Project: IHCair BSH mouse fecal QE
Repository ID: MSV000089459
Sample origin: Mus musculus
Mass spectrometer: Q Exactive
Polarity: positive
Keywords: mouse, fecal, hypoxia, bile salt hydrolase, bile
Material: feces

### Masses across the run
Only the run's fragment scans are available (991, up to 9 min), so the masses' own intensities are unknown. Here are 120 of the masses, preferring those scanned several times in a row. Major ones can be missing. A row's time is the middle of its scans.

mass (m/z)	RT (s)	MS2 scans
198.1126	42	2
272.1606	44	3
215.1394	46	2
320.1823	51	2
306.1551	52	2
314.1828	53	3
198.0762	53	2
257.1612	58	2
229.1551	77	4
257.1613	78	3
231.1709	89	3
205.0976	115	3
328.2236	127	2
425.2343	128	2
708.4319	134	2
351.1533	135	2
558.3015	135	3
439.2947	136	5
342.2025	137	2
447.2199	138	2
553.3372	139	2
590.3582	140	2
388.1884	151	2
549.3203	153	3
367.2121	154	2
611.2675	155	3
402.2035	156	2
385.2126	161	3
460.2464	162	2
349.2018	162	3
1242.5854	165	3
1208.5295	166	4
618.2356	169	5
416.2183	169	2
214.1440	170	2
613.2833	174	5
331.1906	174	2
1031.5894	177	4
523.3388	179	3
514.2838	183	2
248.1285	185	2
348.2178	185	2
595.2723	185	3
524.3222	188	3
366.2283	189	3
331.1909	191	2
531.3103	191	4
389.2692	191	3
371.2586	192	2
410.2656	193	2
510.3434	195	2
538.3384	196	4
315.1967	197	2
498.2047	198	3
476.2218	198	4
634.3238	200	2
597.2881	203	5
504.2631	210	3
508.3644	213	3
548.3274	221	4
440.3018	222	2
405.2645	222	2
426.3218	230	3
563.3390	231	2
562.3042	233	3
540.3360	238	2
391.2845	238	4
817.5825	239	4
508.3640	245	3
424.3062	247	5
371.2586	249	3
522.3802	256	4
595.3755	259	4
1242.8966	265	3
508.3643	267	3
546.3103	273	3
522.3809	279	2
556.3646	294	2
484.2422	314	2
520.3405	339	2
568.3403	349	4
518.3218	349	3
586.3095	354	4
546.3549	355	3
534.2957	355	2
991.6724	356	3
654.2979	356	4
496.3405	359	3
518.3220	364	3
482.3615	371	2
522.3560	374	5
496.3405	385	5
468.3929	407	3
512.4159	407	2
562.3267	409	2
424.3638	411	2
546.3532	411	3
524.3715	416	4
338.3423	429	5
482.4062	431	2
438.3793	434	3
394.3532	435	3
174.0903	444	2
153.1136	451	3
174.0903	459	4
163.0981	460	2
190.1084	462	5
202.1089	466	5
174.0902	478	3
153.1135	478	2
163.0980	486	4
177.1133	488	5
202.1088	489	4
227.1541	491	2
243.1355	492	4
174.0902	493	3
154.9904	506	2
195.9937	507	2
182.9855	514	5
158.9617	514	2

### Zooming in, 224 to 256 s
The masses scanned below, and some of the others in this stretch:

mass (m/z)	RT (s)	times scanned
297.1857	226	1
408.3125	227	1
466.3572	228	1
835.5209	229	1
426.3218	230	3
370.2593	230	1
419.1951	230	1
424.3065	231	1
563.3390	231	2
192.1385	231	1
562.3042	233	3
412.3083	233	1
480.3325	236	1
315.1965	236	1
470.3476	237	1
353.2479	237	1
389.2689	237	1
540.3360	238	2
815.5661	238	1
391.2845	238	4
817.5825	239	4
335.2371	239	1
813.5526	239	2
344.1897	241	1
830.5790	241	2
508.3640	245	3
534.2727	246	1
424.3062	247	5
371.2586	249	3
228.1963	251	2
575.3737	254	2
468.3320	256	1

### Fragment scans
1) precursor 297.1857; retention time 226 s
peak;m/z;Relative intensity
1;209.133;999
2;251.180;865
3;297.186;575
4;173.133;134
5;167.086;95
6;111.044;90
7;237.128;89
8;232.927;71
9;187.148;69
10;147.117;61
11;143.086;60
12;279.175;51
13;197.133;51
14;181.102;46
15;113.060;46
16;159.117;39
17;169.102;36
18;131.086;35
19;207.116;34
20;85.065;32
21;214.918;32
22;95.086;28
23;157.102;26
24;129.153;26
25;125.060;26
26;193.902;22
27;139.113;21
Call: The ion is C20H25O2+. Confidence 1.00.
Fragment ions:
  111.044: C6H7O2+ (loss of C14H18)
  113.060: C6H9O2+ (loss of C14H16)
  143.086: C11H11+ (loss of C9H14O2)
  147.117: C11H15+ (loss of C9H10O2)
  167.086: C13H11+ (loss of C7H14O2)
  173.133: C13H17+ (loss of C7H8O2)
  181.102: C14H13+ (loss of C6H12O2)
  187.148: C14H19+ (loss of C6H6O2)
  197.133: C15H17+ (loss of C5H8O2)
  209.133: C16H17+ (loss of C4H8O2)
  237.128: C17H17O+ (loss of C3H8O)
  251.180: C19H23+ (loss of CH2O2)
  279.175: C20H23O+ (loss of H2O)
  297.186: C20H25O2+ (precursor)

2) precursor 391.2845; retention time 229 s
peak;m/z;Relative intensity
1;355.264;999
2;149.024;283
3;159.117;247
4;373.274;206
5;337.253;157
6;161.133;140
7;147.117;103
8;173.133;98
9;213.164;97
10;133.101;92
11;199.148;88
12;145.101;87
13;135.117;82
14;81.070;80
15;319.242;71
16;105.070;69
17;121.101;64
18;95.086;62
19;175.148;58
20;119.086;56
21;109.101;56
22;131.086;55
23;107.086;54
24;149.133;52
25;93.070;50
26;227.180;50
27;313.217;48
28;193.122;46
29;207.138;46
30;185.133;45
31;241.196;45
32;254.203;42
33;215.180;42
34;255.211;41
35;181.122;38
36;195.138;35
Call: C24H40O5, seen as [M+H-H2O]+. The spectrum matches cholic acid, CC(CCC(=O)O)C1CCC2C3C(O)CC4CC(O)CCC4(C)C3CC(O)C12C (MSI level 2). Ambiguous: Muricholic acid (CC(CCC(=O)O)C1CCC2C3C(O)C(O)C4CC(O)CCC4(C)C3CCC12C) fits too.
Fragment ions:
  81.070: C6H9+
  93.070: C7H9+
  95.086: C7H11+
  105.070: C8H9+
  107.086: C8H11+
  109.101: C8H13+
  119.086: C9H11+
  121.101: C9H13+
  131.086: C10H11+
  133.101: C10H13+
  135.117: C10H15+
  145.101: C11H13+
  147.117: C11H15+
  149.024: C8H5O3+
  149.133: C11H17+
  159.117: C12H15+
  161.133: C12H17+
  173.133: C13H17+
  175.148: C13H19+
  185.133: C14H17+
  193.122: C12H17O2+ (loss of C12H22O2)
  199.148: C15H19+ (loss of C9H20O4)
  207.138: C13H19O2+ (loss of C11H20O2)
  213.164: C16H21+ (loss of C8H18O4)
  215.180: C16H23+ (loss of C8H16O4)
  227.180: C17H23+ (loss of C7H16O4)
  241.196: C18H25+ (loss of C6H14O4)
  313.217: C21H29O2+
  319.242: C24H31+
  337.253: C24H33O+ (loss of 3 H2O)
  355.264: C24H35O2+ (loss of 2 H2O)
  373.274: C24H37O3+ (loss of H2O)

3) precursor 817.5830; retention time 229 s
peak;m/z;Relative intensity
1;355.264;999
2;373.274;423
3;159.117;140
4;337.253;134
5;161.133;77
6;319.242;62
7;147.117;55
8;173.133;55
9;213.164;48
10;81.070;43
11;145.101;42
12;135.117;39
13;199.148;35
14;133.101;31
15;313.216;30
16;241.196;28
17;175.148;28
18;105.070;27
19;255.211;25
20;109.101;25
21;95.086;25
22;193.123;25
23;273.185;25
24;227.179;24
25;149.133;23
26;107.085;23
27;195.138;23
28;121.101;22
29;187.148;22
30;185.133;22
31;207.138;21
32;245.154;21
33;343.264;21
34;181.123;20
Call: Elutes with scan 2, and the two masses fit one molecule, C24H40O5, as [M+H-H2O]+ there and [2M+H]+ here. So this ion is probably C48H81O10+.
Fragment ions:
  81.070: C6H9+
  145.101: C11H13+
  147.117: C11H15+
  159.117: C12H15+
  161.133: C12H17+
  173.133: C13H17+
  213.164: C16H21+
  319.242: C24H31+
  337.253: C24H33O+
  355.264: C24H35O2+
  373.274: C24H37O3+

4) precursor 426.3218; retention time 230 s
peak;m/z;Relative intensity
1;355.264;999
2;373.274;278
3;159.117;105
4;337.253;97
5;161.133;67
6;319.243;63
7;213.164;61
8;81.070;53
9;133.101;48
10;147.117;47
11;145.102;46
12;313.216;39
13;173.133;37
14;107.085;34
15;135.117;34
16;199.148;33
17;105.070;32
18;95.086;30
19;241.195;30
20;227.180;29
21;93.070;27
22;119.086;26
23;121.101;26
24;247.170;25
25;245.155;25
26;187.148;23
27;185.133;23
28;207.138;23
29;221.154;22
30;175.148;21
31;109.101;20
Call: [M+NH4]+, C24H40O5, CC(CCC(=O)O)C1CCC2C3C(O)CC4CC(O)CCC4(C)C3CC(O)C12C, cholic acid [level 2].
Fragment ions:
  81.070: C6H9+
  93.070: C7H9+
  95.086: C7H11+
  105.070: C8H9+
  107.085: C8H11+
  109.101: C8H13+
  119.086: C9H11+
  121.101: C9H13+
  133.101: C10H13+
  135.117: C10H15+
  145.102: C11H13+
  147.117: C11H15+
  159.117: C12H15+
  161.133: C12H17+
  173.133: C13H17+
  175.148: C13H19+
  185.133: C14H17+
  187.148: C14H19+
  199.148: C15H19+
  207.138: C13H19O2+
  213.164: C16H21+
  227.180: C17H23+
  313.216: C21H29O2+
  337.253: C24H33O+
  355.264: C24H35O2+
  373.274: C24H37O3+ (loss of 2 H2O + NH3)

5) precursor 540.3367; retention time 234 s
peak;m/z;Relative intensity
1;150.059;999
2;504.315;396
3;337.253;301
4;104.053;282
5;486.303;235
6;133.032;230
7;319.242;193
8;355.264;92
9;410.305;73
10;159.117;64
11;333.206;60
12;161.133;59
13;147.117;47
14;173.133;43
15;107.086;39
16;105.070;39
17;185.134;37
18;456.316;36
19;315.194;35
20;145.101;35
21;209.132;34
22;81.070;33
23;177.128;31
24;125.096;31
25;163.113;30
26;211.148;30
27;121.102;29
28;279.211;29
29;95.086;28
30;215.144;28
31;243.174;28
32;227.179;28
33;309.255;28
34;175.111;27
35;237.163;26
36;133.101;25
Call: Ion C29H50NO6S+, likely [M+H]+ of C29H49NO6S; structure open. Confidence 0.97. Likely class: Steroids and steroid derivatives.
Fragment ions:
  104.053: C4H10NS+
  133.032: C5H9O2S+
  147.117: C11H15+
  150.059: C5H12NO2S+
  159.117: C12H15+
  161.133: C12H17+
  173.133: C13H17+
  333.206: C20H29O4+
  355.264: C24H35O2+
  410.305: C27H40NO2+
  486.303: C29H44NO3S+ (loss of 3 H2O)
  504.315: C29H46NO4S+ (loss of 2 H2O)

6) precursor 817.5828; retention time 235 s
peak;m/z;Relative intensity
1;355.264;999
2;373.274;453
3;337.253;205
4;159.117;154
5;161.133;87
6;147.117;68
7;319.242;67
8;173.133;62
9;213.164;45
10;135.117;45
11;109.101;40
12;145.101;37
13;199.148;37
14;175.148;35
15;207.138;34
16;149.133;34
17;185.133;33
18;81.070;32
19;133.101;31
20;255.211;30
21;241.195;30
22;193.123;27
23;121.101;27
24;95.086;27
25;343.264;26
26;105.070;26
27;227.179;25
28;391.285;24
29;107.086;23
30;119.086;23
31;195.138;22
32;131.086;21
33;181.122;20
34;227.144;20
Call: Elutes with scan 2, and together they fit one molecule, C24H40O5, as [M+H-H2O]+ there and [2M+H]+ here. So this ion is probably C48H81O10+.
Fragment ions:
  135.117: C10H15+
  147.117: C11H15+
  159.117: C12H15+
  161.133: C12H17+
  173.133: C13H17+
  213.164: C16H21+
  319.242: C24H31+
  337.253: C24H33O+
  355.264: C24H35O2+
  373.274: C24H37O3+

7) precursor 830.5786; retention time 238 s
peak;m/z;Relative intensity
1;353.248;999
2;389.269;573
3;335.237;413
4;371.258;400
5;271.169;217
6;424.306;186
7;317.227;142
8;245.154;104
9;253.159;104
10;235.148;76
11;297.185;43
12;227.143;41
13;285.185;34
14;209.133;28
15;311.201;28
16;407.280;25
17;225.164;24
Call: [2M+NH4]+ of C24H38O5; probably 3-Dehydrocholic acid, CC(CCC(=O)O)C1CCC2C3C(O)CC4CC(=O)CCC4(C)C3CC(O)C12C or a near isomer. Another ion of the same compound would help confirm this. Confidence 0.82.
Fragment ions:
  227.143: C16H19O+
  235.148: C18H19+
  245.154: C16H21O2+
  253.159: C18H21O+
  271.169: C18H23O2+
  297.185: C20H25O2+
  317.227: C24H29+
  335.237: C24H31O+
  353.248: C24H33O2+
  371.258: C24H35O3+
  389.269: C24H37O4+
  424.306: C24H42NO5+

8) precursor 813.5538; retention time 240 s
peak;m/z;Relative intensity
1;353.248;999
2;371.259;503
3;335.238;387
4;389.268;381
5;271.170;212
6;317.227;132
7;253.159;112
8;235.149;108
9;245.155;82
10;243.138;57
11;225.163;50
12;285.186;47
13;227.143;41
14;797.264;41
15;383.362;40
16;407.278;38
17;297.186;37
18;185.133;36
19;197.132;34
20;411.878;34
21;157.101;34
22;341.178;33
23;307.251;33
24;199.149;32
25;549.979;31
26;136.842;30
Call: Comes out with scan 7, and the two masses fit one molecule, C24H38O5, as [2M+NH4]+ there and [2M+H]+ here. That would make the ion C48H77O10+.
Fragment ions:
  225.163: C17H21+
  227.143: C16H19O+
  235.149: C18H19+
  243.138: C16H19O2+
  245.155: C16H21O2+
  253.159: C18H21O+
  271.170: C18H23O2+
  285.186: C19H25O2+
  317.227: C24H29+
  335.238: C24H31O+
  353.248: C24H33O2+
  371.259: C24H35O3+
  389.268: C24H37O4+

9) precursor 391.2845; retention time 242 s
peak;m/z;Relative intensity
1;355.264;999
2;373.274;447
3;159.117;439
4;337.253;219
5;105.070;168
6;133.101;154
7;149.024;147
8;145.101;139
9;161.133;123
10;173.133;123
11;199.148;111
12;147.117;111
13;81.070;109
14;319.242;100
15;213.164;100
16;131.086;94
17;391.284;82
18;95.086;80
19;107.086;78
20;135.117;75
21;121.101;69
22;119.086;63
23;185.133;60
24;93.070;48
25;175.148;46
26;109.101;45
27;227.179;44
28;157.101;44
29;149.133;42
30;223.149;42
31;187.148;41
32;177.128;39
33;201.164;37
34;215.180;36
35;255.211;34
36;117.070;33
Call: The ion is C24H39O4+. Confidence 1.00. Likely class: Steroids and steroid derivatives.
Fragment ions:
  81.070: C6H9+
  93.070: C7H9+
  95.086: C7H11+
  105.070: C8H9+
  107.086: C8H11+
  109.101: C8H13+
  119.086: C9H11+
  121.101: C9H13+
  131.086: C10H11+
  133.101: C10H13+
  135.117: C10H15+
  145.101: C11H13+
  147.117: C11H15+
  149.024: C8H5O3+
  149.133: C11H17+
  157.101: C12H13+
  159.117: C12H15+
  161.133: C12H17+
  173.133: C13H17+
  175.148: C13H19+
  185.133: C14H17+
  187.148: C14H19+
  199.148: C15H19+ (loss of C9H20O4)
  213.164: C16H21+ (loss of C8H18O4)
  227.179: C17H23+ (loss of C7H16O4)
  319.242: C24H31+
  337.253: C24H33O+ (loss of 3 H2O)
  355.264: C24H35O2+ (loss of 2 H2O)
  373.274: C24H37O3+ (loss of H2O)
  391.284: C24H39O4+ (precursor)

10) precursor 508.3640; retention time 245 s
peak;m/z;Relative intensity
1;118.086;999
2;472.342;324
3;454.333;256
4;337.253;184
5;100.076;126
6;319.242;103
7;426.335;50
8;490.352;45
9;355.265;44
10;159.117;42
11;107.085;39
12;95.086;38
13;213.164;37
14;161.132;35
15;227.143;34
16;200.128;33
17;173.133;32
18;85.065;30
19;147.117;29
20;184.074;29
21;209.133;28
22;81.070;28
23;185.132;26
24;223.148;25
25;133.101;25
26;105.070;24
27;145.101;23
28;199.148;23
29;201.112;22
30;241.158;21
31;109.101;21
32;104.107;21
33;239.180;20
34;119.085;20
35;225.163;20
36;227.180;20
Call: Ion C29H50NO6+, likely [M+H]+ of C29H49NO6; structure open. Confidence 0.93.
Fragment ions:
  100.076: C5H10NO+
  118.086: C5H12NO2+
  159.117: C12H15+
  454.333: C29H44NO3+ (loss of 3 H2O)
  472.342: C29H46NO4+ (loss of 2 H2O)
  490.352: C29H48NO5+ (loss of H2O)

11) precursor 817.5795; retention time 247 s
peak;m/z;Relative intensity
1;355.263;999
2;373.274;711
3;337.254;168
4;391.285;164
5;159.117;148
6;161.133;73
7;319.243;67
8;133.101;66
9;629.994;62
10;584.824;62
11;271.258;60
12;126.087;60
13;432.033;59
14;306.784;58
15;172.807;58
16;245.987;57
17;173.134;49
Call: This mass peaks at the same time as that of scan 2, and together they fit one molecule, C24H40O5, as [M+H-H2O]+ there and [2M+H]+ here. That would make the ion C48H81O10+.
Fragment ions:
  133.101: C10H13+
  159.117: C12H15+
  161.133: C12H17+
  319.243: C24H31+
  337.254: C24H33O+
  355.263: C24H35O2+
  373.274: C24H37O3+
  391.285: C24H39O4+

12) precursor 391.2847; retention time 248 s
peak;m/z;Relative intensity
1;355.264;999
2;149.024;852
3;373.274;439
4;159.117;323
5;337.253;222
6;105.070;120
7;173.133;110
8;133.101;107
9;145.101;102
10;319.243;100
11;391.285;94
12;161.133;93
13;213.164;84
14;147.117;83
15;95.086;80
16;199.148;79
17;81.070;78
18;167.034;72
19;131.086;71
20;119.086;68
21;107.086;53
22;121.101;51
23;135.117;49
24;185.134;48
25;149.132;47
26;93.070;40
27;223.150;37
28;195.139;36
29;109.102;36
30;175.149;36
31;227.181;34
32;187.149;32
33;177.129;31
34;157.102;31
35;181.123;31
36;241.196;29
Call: The ion is C24H39O4+. Confidence 1.00. Likely class: Steroids and steroid derivatives.
Fragment ions:
  81.070: C6H9+
  93.070: C7H9+
  95.086: C7H11+
  105.070: C8H9+
  107.086: C8H11+
  119.086: C9H11+
  121.101: C9H13+
  131.086: C10H11+
  133.101: C10H13+
  135.117: C10H15+
  145.101: C11H13+
  147.117: C11H15+
  149.024: C8H5O3+
  149.132: C11H17+
  159.117: C12H15+
  161.133: C12H17+
  167.034: C8H7O4+
  173.133: C13H17+
  185.134: C14H17+
  199.148: C15H19+ (loss of C9H20O4)
  213.164: C16H21+ (loss of C8H18O4)
  319.243: C24H31+
  337.253: C24H33O+ (loss of 3 H2O)
  355.264: C24H35O2+ (loss of 2 H2O)
  373.274: C24H37O3+ (loss of H2O)
  391.285: C24H39O4+ (precursor)

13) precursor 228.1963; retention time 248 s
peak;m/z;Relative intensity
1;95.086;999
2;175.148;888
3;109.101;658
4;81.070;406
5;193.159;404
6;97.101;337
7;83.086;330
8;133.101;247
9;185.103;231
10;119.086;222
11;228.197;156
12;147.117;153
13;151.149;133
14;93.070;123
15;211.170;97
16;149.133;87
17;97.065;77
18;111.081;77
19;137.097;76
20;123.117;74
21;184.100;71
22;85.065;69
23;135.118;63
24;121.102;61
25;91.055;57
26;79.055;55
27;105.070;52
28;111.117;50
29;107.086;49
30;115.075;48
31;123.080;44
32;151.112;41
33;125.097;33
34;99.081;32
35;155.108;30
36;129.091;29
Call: The ion is C13H26NO2+. Confidence 1.00. Likely class: Fatty Acyls.
Fragment ions:
  79.055: C6H7+
  81.070: C6H9+ (loss of C7H17NO2)
  83.086: C6H11+ (loss of C7H15NO2)
  85.065: C5H9O+ (loss of C8H17NO)
  91.055: C7H7+
  93.070: C7H9+
  95.086: C7H11+ (loss of C6H15NO2)
  97.065: C6H9O+ (loss of C7H17NO)
  97.101: C7H13+ (loss of C6H13NO2)
  105.070: C8H9+
  107.086: C8H11+
  109.101: C8H13+ (loss of C5H13NO2)
  111.081: C7H11O+ (loss of C6H15NO)
  111.117: C8H15+ (loss of C5H11NO2)
  115.075: C6H11O2+ (loss of C7H15N)
  119.086: C9H11+
  121.102: C9H13+
  123.080: C8H11O+
  123.117: C9H15+ (loss of C4H11NO2)
  133.101: C10H13+
  135.118: C10H15+
  147.117: C11H15+
  149.133: C11H17+
  151.112: C10H15O+
  151.149: C11H19+ (loss of C2H7NO2)
  175.148: C13H19+ (loss of 2 H2O + NH3)
  193.159: C13H21O+ (loss of H2O + NH3)
  211.170: C13H23O2+ (loss of NH3)
  228.197: C13H26NO2+ (precursor)

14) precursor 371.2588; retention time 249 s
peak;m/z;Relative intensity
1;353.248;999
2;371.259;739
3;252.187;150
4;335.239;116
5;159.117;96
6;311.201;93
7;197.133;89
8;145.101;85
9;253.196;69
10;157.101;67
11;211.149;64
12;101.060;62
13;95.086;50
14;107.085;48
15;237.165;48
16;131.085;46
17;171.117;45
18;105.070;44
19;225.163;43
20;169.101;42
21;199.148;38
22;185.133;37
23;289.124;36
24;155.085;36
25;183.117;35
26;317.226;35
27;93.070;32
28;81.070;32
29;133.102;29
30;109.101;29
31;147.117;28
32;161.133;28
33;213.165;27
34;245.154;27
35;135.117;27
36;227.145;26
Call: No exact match. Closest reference: cholic acid, CC(CCC(=O)O)C1CCC2C3C(O)CC4CC(O)CCC4(C)C3CC(O)C12C ([M+H-2H2O]+ 373.2737), shifted by -2.0157 (-H2). Ion formula C24H35O3+. Treat the relationship as a lead only.
Fragment ions:
  81.070: C6H9+
  93.070: C7H9+
  95.086: C7H11+
  101.060: C5H9O2+
  105.070: C8H9+
  107.085: C8H11+
  109.101: C8H13+
  131.085: C10H11+
  133.102: C10H13+
  135.117: C10H15+
  145.101: C11H13+
  147.117: C11H15+
  155.085: C12H11+
  157.101: C12H13+
  159.117: C12H15+
  161.133: C12H17+
  169.101: C13H13+
  171.117: C13H15+
  183.117: C14H15+ (loss of C10H20O3)
  185.133: C14H17+ (loss of C10H18O3)
  197.133: C15H17+ (loss of C9H18O3)
  199.148: C15H19+ (loss of C9H16O3)
  211.149: C16H19+ (loss of C8H16O3)
  225.163: C17H21+ (loss of C7H14O3)
  237.165: C18H21+ (loss of C6H14O3)
  245.154: C16H21O2+ (loss of C8H14O)
  252.187: C19H24+•
  253.196: C19H25+ (loss of C5H10O3)
  317.226: C24H29+ (loss of 3 H2O)
  353.248: C24H33O2+ (loss of H2O)
  371.259: C24H35O3+ (precursor)

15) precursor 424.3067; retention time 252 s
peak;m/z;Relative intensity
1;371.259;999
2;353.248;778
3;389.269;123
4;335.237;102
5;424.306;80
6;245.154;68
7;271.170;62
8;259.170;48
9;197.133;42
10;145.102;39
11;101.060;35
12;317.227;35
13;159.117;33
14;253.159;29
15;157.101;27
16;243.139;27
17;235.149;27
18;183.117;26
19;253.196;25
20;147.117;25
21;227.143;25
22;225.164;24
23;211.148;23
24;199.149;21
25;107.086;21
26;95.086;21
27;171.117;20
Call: The ion is C24H42NO5+. Confidence 1.00.
Fragment ions:
  197.133: C15H17+
  335.237: C24H31O+
  353.248: C24H33O2+
  371.259: C24H35O3+ (loss of 2 H2O + NH3)
  389.269: C24H37O4+ (loss of H2O + NH3)
  424.306: C24H42NO5+ (precursor)

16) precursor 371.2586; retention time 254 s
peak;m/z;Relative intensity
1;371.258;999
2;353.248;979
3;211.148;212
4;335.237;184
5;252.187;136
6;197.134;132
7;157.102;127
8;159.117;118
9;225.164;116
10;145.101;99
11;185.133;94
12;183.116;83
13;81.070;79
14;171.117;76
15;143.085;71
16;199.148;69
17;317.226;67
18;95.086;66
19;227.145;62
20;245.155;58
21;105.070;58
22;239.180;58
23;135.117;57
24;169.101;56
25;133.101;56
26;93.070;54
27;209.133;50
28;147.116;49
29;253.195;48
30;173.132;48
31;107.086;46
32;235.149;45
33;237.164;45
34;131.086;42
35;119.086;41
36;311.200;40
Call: The ion is C24H35O3+. May be an in-source fragment. Confidence 1.00.
Fragment ions:
  81.070: C6H9+
  93.070: C7H9+
  95.086: C7H11+
  105.070: C8H9+
  107.086: C8H11+
  119.086: C9H11+
  131.086: C10H11+
  133.101: C10H13+
  135.117: C10H15+
  143.085: C11H11+
  145.101: C11H13+
  147.116: C11H15+
  157.102: C12H13+
  159.117: C12H15+
  169.101: C13H13+
  171.117: C13H15+
  173.132: C13H17+ (loss of C11H18O3)
  183.116: C14H15+ (loss of C10H20O3)
  185.133: C14H17+ (loss of C10H18O3)
  199.148: C15H19+ (loss of C9H16O3)
  209.133: C16H17+ (loss of C8H18O3)
  211.148: C16H19+ (loss of C8H16O3)
  225.164: C17H21+ (loss of C7H14O3)
  237.164: C18H21+ (loss of C6H14O3)
  239.180: C18H23+ (loss of C6H12O3)
  245.155: C16H21O2+ (loss of C8H14O)
  252.187: C19H24+•
  253.195: C19H25+ (loss of C5H10O3)
  311.200: C21H27O2+ (loss of C3H8O)
  317.226: C24H29+ (loss of 3 H2O)
  335.237: C24H31O+ (loss of 2 H2O)
  353.248: C24H33O2+ (loss of H2O)
  371.258: C24H35O3+ (precursor)

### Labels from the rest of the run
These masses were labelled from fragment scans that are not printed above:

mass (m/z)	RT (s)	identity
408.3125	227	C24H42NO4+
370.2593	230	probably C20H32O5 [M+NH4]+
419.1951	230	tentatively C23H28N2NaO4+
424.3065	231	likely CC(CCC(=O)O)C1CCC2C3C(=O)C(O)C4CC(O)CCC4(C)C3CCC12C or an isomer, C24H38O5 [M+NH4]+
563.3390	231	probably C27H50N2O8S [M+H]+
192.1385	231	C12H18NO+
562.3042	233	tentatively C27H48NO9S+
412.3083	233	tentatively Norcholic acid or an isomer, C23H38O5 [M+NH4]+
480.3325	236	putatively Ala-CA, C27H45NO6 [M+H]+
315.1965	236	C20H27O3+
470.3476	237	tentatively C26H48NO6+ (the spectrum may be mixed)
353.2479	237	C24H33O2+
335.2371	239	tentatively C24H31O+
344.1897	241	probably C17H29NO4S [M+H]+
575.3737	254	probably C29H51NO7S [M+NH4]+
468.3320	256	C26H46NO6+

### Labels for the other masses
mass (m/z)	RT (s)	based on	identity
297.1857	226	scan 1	C20H25O2+
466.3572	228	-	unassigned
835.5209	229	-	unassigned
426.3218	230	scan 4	putatively cholic acid, C24H40O5 [M+NH4]+
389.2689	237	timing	probably [M+H-H2O]+ of the molecule that gives 830.5790 (likely 3-Dehydrocholic acid or an isomer)
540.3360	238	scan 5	probably C29H49NO6S [M+H]+
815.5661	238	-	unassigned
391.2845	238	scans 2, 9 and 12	putatively cholic acid or an isomer, C24H40O5 [M+H-H2O]+
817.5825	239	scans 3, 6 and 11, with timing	probably [2M+H]+ of the molecule that gives 391.2845 (putatively cholic acid or an isomer)
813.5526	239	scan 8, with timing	probably [2M+H]+ of the molecule that gives 830.5790 (likely 3-Dehydrocholic acid or an isomer)
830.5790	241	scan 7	likely 3-Dehydrocholic acid or an isomer, C24H38O5 [2M+NH4]+
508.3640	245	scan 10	probably C29H49NO6 [M+H]+
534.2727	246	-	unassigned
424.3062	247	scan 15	C24H42NO5+
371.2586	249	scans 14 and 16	C24H35O3+
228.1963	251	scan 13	C13H26NO2+

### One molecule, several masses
- At 238 s, 2 masses probably come from one molecule, putatively cholic acid or an isomer (C24H40O5): 391.2845 [M+H-H2O]+ and 817.5825 [2M+H]+.
- At 241 s, 3 masses probably come from one molecule, likely 3-Dehydrocholic acid or an isomer (C24H38O5): 830.5790 [2M+NH4]+, 389.2689 [M+H-H2O]+ and 813.5526 [2M+H]+.